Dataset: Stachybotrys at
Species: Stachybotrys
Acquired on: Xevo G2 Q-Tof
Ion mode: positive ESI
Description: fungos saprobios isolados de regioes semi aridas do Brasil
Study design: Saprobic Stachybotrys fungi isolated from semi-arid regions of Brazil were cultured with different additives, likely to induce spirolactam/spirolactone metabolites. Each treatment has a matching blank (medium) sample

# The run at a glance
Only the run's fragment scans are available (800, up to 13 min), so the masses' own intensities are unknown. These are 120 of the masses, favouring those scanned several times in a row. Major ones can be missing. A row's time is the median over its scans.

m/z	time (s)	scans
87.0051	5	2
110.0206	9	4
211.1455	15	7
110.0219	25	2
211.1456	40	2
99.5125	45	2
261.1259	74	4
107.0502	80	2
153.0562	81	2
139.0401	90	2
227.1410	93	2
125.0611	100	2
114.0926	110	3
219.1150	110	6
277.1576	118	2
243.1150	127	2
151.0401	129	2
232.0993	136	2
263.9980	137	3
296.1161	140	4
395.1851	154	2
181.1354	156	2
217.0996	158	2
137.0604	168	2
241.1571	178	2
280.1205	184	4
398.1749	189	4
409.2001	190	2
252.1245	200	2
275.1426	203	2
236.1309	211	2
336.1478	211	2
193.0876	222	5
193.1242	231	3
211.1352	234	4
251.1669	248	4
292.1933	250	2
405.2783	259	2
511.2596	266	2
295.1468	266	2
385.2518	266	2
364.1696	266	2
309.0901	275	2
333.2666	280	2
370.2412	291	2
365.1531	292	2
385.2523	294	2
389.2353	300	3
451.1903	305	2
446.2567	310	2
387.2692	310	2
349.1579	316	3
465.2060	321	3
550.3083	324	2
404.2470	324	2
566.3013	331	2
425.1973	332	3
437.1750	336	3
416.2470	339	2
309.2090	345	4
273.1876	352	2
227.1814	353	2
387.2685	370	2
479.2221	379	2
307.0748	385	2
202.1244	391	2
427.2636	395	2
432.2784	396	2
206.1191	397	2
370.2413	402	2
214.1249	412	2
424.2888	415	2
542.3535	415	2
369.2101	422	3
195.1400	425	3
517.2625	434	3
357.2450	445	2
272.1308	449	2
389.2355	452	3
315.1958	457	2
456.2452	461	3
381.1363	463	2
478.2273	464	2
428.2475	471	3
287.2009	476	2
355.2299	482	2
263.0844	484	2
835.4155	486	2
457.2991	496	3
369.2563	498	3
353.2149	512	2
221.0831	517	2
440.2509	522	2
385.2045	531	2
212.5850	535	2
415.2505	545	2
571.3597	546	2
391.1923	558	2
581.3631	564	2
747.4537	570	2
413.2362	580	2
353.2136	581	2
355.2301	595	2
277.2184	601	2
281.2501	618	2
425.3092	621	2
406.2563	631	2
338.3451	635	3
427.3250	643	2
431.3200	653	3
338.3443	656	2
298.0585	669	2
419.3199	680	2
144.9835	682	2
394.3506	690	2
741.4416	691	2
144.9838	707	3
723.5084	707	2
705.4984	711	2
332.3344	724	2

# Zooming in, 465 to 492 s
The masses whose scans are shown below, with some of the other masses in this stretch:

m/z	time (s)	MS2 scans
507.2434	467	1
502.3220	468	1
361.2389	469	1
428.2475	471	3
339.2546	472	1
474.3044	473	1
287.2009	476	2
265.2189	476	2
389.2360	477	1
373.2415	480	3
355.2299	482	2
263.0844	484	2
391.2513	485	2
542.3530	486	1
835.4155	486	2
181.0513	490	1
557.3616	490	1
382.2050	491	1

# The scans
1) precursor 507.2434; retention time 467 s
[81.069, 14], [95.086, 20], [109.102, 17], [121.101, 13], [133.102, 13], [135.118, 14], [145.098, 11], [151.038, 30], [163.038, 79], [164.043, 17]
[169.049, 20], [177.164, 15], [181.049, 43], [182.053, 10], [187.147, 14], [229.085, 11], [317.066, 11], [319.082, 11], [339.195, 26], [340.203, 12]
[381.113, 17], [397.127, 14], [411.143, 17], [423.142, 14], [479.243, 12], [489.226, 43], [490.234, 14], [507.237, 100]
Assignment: Best ion formula, uncertain: C30H35O7+. Estimated probability 0.58.
Peak formulas, by exact mass:
81.069 = C6H9+
95.086 = C7H11+
121.101 = C9H13+
133.102 = C10H13+
135.118 = C10H15+
151.038 = C8H7O3+
163.038 = C9H7O3+
169.049 = C8H9O4+
177.164 = C13H21+
181.049 = C9H9O4+
187.147 = C14H19+
229.085 = C14H13O3+
317.066 = C16H13O7+ loss of C14H22
319.082 = C16H15O7+ loss of C14H20
339.195 = C22H27O3+ loss of C8H8O4
340.203 = C22H28O3+•
397.127 = C22H21O7+ loss of C8H14
411.143 = C23H23O7+ loss of C7H12
423.142 = C24H23O7+ loss of C6H12
479.243 = C29H35O6+ loss of CO
489.226 = C30H33O6+ loss of H2O
490.234 = C30H34O6+•
507.237 = precursor

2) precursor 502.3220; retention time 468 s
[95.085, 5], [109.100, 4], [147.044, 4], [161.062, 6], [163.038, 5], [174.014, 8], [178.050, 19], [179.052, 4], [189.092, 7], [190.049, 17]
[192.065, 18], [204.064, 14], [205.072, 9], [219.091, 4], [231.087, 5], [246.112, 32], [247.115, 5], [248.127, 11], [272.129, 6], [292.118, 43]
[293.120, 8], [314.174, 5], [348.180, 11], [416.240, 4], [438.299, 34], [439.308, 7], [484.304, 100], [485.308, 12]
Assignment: C29H44NO6+; most likely C29H43NO6 as [M+H]+. No structure assigned. Estimated probability 0.97.
Peak formulas, by exact mass:
95.085 = C7H11+
163.038 = C9H7O3+
178.050 = C9H8NO3+
189.092 = C12H13O2+
190.049 = C10H8NO3+
192.065 = C10H10NO3+
204.064 = C11H10NO3+
231.087 = C10H15O6+
246.112 = C14H16NO3+
248.127 = C14H18NO3+
272.129 = C16H18NO3+
292.118 = C15H18NO5+
314.174 = C19H24NO3+ loss of C10H20O3
348.180 = C19H26NO5+ loss of C10H18O
438.299 = C28H40NO3+ loss of CH2O2 + H2O
484.304 = C29H42NO5+ loss of H2O

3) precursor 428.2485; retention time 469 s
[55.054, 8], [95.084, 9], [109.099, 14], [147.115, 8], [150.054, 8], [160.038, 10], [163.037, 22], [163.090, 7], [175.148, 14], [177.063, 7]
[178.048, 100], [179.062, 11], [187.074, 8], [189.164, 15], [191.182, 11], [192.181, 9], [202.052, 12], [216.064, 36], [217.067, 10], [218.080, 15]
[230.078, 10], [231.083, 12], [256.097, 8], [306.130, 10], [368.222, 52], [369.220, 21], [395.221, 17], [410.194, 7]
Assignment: Tentatively Stachybomycin E, CC(=O)OC1CCC2(C)C(CCC(C)C23Cc2c(O)cc4c(c2O3)CN=C4O)C1(C)C or a related isomer (C25H33NO5, [M+H]+). Estimated probability 0.54.
Ranked candidates for C25H33NO5 [M+H]+:
Stachybomycin E, CC(=O)OC1CCC2(C)C(CCC(C)C23Cc2c(O)cc4c(c2O3)CN=C4O)C1(C)C 6%
Acetylstachyflin, CC(=O)OC1CCC23Oc4c(c(O)cc5c4CN=C5O)CC2(C)C(C)CCC3C1(C)C 4%
none of these 90%
Peak formulas, by exact mass:
55.054 = C4H7+
150.054 = C8H8NO2+
160.038 = C9H6NO2+
163.037 = C9H7O3+
175.148 = C13H19+
178.048 = C9H8NO3+
187.074 = C12H11O2+
189.164 = C14H21+
216.064 = C12H10NO3+
218.080 = C12H12NO3+
256.097 = C15H14NO3+ loss of C10H20O2
368.222 = C23H30NO3+ loss of C2H4O2

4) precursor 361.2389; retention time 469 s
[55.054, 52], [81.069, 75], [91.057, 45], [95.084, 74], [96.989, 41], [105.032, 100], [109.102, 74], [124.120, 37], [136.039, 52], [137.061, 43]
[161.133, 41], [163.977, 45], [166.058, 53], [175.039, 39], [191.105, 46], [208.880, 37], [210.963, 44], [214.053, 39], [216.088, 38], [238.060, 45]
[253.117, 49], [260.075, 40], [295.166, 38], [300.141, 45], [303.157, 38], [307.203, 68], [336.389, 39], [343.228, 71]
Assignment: Best ion formula, uncertain: C20H34NaO4+. Another ion of the same compound would help confirm this.

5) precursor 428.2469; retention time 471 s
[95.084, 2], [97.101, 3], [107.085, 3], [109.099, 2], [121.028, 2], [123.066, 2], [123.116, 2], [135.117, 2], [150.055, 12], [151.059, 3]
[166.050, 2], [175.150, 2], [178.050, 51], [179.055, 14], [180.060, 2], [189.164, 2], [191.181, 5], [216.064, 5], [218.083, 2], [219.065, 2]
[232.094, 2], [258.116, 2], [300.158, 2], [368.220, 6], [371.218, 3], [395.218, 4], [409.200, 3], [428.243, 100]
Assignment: Tentatively Stachybomycin E, CC(=O)OC1CCC2(C)C(CCC(C)C23Cc2c(O)cc4c(c2O3)CN=C4O)C1(C)C or a related isomer (C25H33NO5, [M+H]+). Estimated probability 0.62.
Peak formulas, by exact mass:
97.101 = C7H13+
107.085 = C8H11+
135.117 = C10H15+
150.055 = C8H8NO2+
178.050 = C9H8NO3+
189.164 = C14H21+
216.064 = C12H10NO3+
300.158 = C18H22NO3+ loss of C7H12O2
368.220 = C23H30NO3+ loss of C2H4O2
428.243 = precursor

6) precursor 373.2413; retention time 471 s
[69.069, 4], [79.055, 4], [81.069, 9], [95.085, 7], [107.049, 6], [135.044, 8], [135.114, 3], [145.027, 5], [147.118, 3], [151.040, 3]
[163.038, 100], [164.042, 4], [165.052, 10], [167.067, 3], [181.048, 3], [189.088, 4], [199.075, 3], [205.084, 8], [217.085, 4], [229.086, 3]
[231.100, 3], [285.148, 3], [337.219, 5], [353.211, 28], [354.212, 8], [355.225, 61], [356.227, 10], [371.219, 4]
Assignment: C23H33O4+; most likely C23H32O4 as [M+H]+. No structure assigned. Estimated probability 0.94. Class: Prenol lipids.
Peak formulas, by exact mass:
69.069 = C5H9+
81.069 = C6H9+
95.085 = C7H11+
107.049 = C7H7O+
135.044 = C8H7O2+
163.038 = C9H7O3+
217.085 = C13H13O3+ loss of C10H20O
355.225 = C23H31O3+ loss of H2O

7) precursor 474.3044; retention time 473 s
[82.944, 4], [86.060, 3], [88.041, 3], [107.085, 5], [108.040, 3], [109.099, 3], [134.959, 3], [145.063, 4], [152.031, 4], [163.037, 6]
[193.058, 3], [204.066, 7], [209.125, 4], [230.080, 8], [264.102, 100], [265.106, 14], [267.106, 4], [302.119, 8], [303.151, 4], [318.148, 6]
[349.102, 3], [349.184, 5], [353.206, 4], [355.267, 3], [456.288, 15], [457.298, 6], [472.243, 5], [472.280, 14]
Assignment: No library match. Formula: undetermined. Losses from the precursor: H2O to 456.288. Fragments with one fitting formula: 107.085 C8H11+.

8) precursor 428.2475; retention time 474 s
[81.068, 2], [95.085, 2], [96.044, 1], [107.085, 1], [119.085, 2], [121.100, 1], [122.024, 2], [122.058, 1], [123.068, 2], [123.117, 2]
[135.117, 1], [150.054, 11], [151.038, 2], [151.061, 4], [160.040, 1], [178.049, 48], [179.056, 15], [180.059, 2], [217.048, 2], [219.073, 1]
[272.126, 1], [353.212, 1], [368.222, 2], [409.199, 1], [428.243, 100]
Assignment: Tentatively Stachybomycin E, CC(=O)OC1CCC2(C)C(CCC(C)C23Cc2c(O)cc4c(c2O3)CN=C4O)C1(C)C or a related isomer (C25H33NO5, [M+H]+). Estimated probability 0.63.
Peak formulas, by exact mass:
95.085 = C7H11+
119.085 = C9H11+
123.117 = C9H15+
150.054 = C8H8NO2+
151.038 = C8H7O3+
178.049 = C9H8NO3+
179.056 = C9H9NO3+•
217.048 = C12H9O4+
368.222 = C23H30NO3+ loss of C2H4O2
428.243 = precursor

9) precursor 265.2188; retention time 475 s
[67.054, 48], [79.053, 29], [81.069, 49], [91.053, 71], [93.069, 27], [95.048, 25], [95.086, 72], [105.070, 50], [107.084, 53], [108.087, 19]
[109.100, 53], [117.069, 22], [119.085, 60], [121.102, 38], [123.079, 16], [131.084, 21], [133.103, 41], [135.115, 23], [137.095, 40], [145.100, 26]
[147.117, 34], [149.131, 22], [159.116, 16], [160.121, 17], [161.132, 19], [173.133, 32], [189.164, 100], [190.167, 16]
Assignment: Ion formula C17H29O2+; adduct and structure open. Estimated probability 0.99.
Peak formulas, by exact mass:
67.054 = C5H7+ loss of C12H22O2
81.069 = C6H9+ loss of C11H20O2
91.053 = C7H7+ loss of C10H22O2
93.069 = C7H9+ loss of C10H20O2
95.086 = C7H11+ loss of C10H18O2
105.070 = C8H9+ loss of C9H20O2
109.100 = C8H13+ loss of C9H16O2
117.069 = C9H9+
119.085 = C9H11+ loss of C8H18O2
121.102 = C9H13+ loss of C8H16O2
123.079 = C8H11O+ loss of C9H18O
137.095 = C9H13O+ loss of C8H16O
145.100 = C11H13+
147.117 = C11H15+ loss of C6H14O2
149.131 = C11H17+ loss of C6H12O2
161.132 = C12H17+ loss of C5H12O2
189.164 = C14H21+ loss of C3H8O2

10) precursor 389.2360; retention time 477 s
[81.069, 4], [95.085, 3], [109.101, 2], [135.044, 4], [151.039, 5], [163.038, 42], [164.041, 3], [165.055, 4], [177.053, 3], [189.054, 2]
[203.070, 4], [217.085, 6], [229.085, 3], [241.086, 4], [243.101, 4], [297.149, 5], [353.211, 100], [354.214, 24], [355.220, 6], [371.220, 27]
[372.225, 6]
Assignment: Ion formula C23H33O5+; adduct and structure open. Estimated probability 1.00.
Peak formulas, by exact mass:
81.069 = C6H9+
151.039 = C8H7O3+
163.038 = C9H7O3+
165.055 = C9H9O3+
217.085 = C13H13O3+ loss of C10H20O2
353.211 = C23H29O3+ loss of 2 H2O
371.220 = C23H31O4+ loss of H2O

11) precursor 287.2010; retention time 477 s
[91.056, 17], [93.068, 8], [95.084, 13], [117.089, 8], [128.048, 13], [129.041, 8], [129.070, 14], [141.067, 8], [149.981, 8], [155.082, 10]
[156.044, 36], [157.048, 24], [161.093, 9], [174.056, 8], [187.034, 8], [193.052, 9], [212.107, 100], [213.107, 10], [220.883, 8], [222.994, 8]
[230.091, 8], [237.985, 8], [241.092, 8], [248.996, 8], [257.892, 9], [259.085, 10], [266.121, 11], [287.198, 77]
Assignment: Ion formula C17H28NaO2+; adduct and structure open. Another ion of the same compound would help confirm this. Some main peaks are unassigned, so the spectrum may be mixed.

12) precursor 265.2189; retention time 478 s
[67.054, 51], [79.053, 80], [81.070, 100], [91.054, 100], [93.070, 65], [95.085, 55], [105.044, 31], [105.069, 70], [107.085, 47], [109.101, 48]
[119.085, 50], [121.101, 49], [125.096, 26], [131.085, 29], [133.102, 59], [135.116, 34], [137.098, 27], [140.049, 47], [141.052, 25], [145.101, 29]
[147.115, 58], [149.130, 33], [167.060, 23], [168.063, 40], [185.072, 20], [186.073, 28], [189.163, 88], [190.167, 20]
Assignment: Ion formula C17H29O2+; adduct and structure open. Estimated probability 0.99.
Peak formulas, by exact mass:
67.054 = C5H7+ loss of C12H22O2
79.053 = C6H7+ loss of C11H22O2
81.070 = C6H9+ loss of C11H20O2
91.054 = C7H7+ loss of C10H22O2
93.070 = C7H9+ loss of C10H20O2
95.085 = C7H11+ loss of C10H18O2
105.069 = C8H9+ loss of C9H20O2
107.085 = C8H11+ loss of C9H18O2
109.101 = C8H13+ loss of C9H16O2
119.085 = C9H11+ loss of C8H18O2
121.101 = C9H13+ loss of C8H16O2
125.096 = C8H13O+ loss of C9H16O
131.085 = C10H11+
133.102 = C10H13+ loss of C7H16O2
135.116 = C10H15+ loss of C7H14O2
145.101 = C11H13+
189.163 = C14H21+ loss of C3H8O2

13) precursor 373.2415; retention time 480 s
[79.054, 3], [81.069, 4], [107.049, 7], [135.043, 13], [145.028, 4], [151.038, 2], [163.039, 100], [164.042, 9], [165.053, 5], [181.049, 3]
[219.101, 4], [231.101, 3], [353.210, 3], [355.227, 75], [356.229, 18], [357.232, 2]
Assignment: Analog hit: Ustusoic acid A | CC=CC=CC=CC(=O)OC1C=C(CO)C(O)(C(=O)O)C2(C)CCCC(C)(C)C12 | [M+H]+ | delta -31.9898 | -O2. (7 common, 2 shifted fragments) So [M+H]+ of C23H32O4. Reads as two oxygens fewer. The link is tentative.
Peak formulas, by exact mass:
79.054 = C6H7+
81.069 = C6H9+
107.049 = C7H7O+
135.043 = C8H7O2+
145.028 = C9H5O2+
151.038 = C8H7O3+
163.039 = C9H7O3+
231.101 = C14H15O3+ loss of C9H18O
355.227 = C23H31O3+ loss of H2O

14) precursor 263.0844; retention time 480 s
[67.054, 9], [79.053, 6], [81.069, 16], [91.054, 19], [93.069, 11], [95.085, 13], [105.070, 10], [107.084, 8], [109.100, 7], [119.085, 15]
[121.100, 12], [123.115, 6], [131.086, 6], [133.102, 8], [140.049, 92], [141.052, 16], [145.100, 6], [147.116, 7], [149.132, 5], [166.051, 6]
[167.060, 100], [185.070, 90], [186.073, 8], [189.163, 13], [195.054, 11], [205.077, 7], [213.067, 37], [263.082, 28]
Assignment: C16H11N2O2+; most likely C16H10N2O2 as [M+H]+. No structure assigned. Estimated probability 0.98.
Ranked candidates for C16H10N2O2 [M+H]+:
furan-2-yl(9H-pyrido[3,4-b]indol-1-yl)methanone, O=C(c1ccco1)c1nccc2c1[nH]c1ccccc12 49%
none of these 51%
Peak formulas, by exact mass:
140.049 = C10H6N+ loss of C6H5NO2
167.060 = C11H7N2+ loss of C5H4O2
195.054 = C12H7N2O+ loss of C4H4O
213.067 = C12H9N2O2+ loss of C4H2
263.082 = precursor

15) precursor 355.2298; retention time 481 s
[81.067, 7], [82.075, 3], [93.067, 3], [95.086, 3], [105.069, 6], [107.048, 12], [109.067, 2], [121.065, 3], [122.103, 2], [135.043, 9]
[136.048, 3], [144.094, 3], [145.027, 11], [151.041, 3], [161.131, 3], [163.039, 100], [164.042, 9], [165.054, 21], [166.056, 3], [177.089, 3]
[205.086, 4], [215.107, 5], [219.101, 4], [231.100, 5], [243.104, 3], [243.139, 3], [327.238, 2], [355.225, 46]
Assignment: Ion formula C23H31O3+; adduct and structure open. Estimated probability 0.98.
Peak formulas, by exact mass:
105.069 = C8H9+
135.043 = C8H7O2+
163.039 = C9H7O3+ loss of C14H24
165.054 = C9H9O3+ loss of C14H22
215.107 = C14H15O2+ loss of C9H16O
231.100 = C14H15O3+ loss of C9H16
355.225 = precursor

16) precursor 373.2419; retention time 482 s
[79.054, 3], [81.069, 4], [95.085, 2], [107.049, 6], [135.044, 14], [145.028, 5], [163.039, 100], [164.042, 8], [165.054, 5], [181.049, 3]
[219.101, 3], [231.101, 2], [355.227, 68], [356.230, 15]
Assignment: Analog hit: Ustusoic acid A | CC=CC=CC=CC(=O)OC1C=C(CO)C(O)(C(=O)O)C2(C)CCCC(C)(C)C12 | [M+H]+ | delta -31.9898 | -O2. (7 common, 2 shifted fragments) That gives C23H32O4 ([M+H]+). Reads as two oxygens fewer. The link is tentative.
Peak formulas, by exact mass:
79.054 = C6H7+
81.069 = C6H9+
95.085 = C7H11+
107.049 = C7H7O+
135.044 = C8H7O2+
145.028 = C9H5O2+
163.039 = C9H7O3+
165.054 = C9H9O3+
231.101 = C14H15O3+ loss of C9H18O
355.227 = C23H31O3+ loss of H2O

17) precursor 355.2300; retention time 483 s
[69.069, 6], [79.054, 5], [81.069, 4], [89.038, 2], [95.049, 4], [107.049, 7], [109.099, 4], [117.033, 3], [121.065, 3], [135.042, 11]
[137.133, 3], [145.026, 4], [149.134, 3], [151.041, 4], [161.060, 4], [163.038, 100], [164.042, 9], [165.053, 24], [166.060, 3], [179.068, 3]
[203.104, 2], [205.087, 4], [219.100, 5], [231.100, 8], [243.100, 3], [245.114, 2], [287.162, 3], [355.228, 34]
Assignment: Ion formula C23H31O3+; adduct and structure open. Estimated probability 0.98.
Peak formulas, by exact mass:
69.069 = C5H9+
79.054 = C6H7+
81.069 = C6H9+
107.049 = C7H7O+
163.038 = C9H7O3+ loss of C14H24
165.053 = C9H9O3+ loss of C14H22
219.100 = C13H15O3+ loss of C10H16
231.100 = C14H15O3+ loss of C9H16
355.228 = precursor

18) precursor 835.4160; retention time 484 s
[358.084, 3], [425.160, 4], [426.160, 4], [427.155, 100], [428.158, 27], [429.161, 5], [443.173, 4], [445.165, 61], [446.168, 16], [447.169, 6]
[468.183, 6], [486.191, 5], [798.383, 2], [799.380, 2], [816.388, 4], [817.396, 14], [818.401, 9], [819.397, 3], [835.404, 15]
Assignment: Best ion formula, uncertain: C41H64NaO16+. Estimated probability 0.51.
Peak formulas, by exact mass:
817.396 = C41H62NaO15+ loss of H2O
835.404 = precursor

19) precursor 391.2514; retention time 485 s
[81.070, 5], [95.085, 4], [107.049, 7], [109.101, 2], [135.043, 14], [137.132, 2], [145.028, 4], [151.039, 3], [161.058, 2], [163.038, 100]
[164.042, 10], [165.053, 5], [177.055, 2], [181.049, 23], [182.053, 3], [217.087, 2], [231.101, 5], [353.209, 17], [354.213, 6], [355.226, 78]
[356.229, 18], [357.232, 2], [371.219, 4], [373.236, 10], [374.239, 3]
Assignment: C23H35O5+; most likely C23H34O5 as [M+H]+. No structure assigned. Estimated probability 0.86.
Ranked candidates for C23H34O5 [M+H]+:
Parvisporin, CC(=CCc1c(O)cc(CO)c(C=O)c1O)CCC=C(C)CCCC(C)(C)O 11%
CC(=CCc1c(O)cc(C)c(C(=O)O)c1O)CCC1(C)C(C)CCC(O)C1C 6%
Grifolinol, CC(C)=CCCC(C)(O)CCCC(C)=CCc1c(O)cc(C)c(C(=O)O)c1O 4%
none of these 79%
Peak formulas, by exact mass:
81.070 = C6H9+
107.049 = C7H7O+
135.043 = C8H7O2+
163.038 = C9H7O3+
165.053 = C9H9O3+
181.049 = C9H9O4+
231.101 = C14H15O3+ loss of C9H20O2
355.226 = C23H31O3+ loss of 2 H2O
373.236 = C23H33O4+ loss of H2O

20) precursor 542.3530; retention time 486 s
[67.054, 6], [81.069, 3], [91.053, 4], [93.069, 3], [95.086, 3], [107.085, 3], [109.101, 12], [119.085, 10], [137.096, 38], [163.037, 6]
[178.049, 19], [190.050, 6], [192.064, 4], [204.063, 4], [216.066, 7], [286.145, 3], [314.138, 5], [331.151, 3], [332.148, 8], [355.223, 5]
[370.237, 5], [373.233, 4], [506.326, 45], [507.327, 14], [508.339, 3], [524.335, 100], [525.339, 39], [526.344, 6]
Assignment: Ion formula C32H48NO6+; adduct and structure open. Estimated probability 0.97.
Peak formulas, by exact mass:
67.054 = C5H7+
109.101 = C8H13+
119.085 = C9H11+
137.096 = C9H13O+
178.049 = C9H8NO3+
190.050 = C10H8NO3+
192.064 = C10H10NO3+
216.066 = C12H10NO3+
314.138 = C18H20NO4+
332.148 = C18H22NO5+
370.237 = C23H32NO3+ loss of C9H16O3
506.326 = C32H44NO4+ loss of 2 H2O
524.335 = C32H46NO5+ loss of H2O

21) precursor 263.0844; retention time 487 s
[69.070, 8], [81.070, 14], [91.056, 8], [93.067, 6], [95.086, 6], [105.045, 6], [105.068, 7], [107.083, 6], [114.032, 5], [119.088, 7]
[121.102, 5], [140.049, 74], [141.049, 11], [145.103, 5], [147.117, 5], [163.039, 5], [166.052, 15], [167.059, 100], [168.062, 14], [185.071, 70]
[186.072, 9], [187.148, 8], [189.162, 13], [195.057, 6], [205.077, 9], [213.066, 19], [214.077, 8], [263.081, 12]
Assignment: C16H11N2O2+; most likely C16H10N2O2 as [M+H]+. No structure assigned. Estimated probability 0.97.
Ranked candidates for C16H10N2O2 [M+H]+:
furan-2-yl(9H-pyrido[3,4-b]indol-1-yl)methanone, O=C(c1ccco1)c1nccc2c1[nH]c1ccccc12 49%
none of these 51%
Peak formulas, by exact mass:
105.045 = C6H5N2+ loss of C10H6O2
140.049 = C10H6N+ loss of C6H5NO2
166.052 = C11H6N2+•
167.059 = C11H7N2+ loss of C5H4O2
213.066 = C12H9N2O2+ loss of C4H2
263.081 = precursor

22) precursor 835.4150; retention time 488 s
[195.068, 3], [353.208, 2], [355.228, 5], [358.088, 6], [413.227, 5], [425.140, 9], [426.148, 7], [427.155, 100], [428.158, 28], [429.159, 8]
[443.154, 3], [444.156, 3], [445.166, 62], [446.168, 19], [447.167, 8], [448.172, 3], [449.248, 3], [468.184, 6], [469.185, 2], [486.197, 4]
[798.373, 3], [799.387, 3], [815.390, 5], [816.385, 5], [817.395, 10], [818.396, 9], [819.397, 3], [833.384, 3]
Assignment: Best ion formula, uncertain: C41H64NaO16+. Estimated probability 0.51.
Peak formulas, by exact mass:
355.228 = C23H31O3+
817.395 = C41H62NaO15+ loss of H2O

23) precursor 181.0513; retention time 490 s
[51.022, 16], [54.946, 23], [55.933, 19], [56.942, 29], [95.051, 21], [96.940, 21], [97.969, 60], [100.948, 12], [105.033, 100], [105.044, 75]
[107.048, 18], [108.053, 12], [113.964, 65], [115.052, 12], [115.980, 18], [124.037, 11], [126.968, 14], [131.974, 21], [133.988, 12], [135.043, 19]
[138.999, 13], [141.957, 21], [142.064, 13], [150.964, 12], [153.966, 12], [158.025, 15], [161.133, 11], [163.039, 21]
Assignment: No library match. Formula: undetermined. Losses from the precursor: H2O to 163.039, CH2O2 to 135.043, C2H2O3 to 107.048. Fragments with one fitting formula: 105.044 C6H5N2+.

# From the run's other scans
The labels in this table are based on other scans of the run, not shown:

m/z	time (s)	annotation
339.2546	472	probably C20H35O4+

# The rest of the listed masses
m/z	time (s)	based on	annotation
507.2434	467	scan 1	tentatively C30H35O7+
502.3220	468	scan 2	probably C29H43NO6 [M+H]+
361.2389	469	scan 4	tentatively C20H34NaO4+
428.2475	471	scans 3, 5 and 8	tentatively Stachybomycin E or an isomer, C25H33NO5 [M+H]+
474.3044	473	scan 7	unknown
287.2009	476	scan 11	probably C17H28NaO2+ (the spectrum may be mixed)
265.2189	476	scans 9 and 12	C17H29O2+
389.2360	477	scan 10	C23H33O5+
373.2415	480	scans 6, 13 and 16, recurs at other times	probably C23H32O4 [M+H]+ (perhaps background, or a peak's tail)
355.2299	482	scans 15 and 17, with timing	probably [M+H-2H2O]+ of the molecule that gives 391.2513 (C23H34O5)
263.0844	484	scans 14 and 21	probably C16H10N2O2 [M+H]+
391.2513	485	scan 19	probably C23H34O5 [M+H]+
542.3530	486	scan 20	C32H48NO6+
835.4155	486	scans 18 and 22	tentatively C41H64NaO16+
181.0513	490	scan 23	unknown
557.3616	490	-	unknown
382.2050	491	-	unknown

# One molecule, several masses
- At 485 s, 2 masses probably come from one molecule, C23H34O5: 391.2513 [M+H]+ and 355.2299 [M+H-2H2O]+.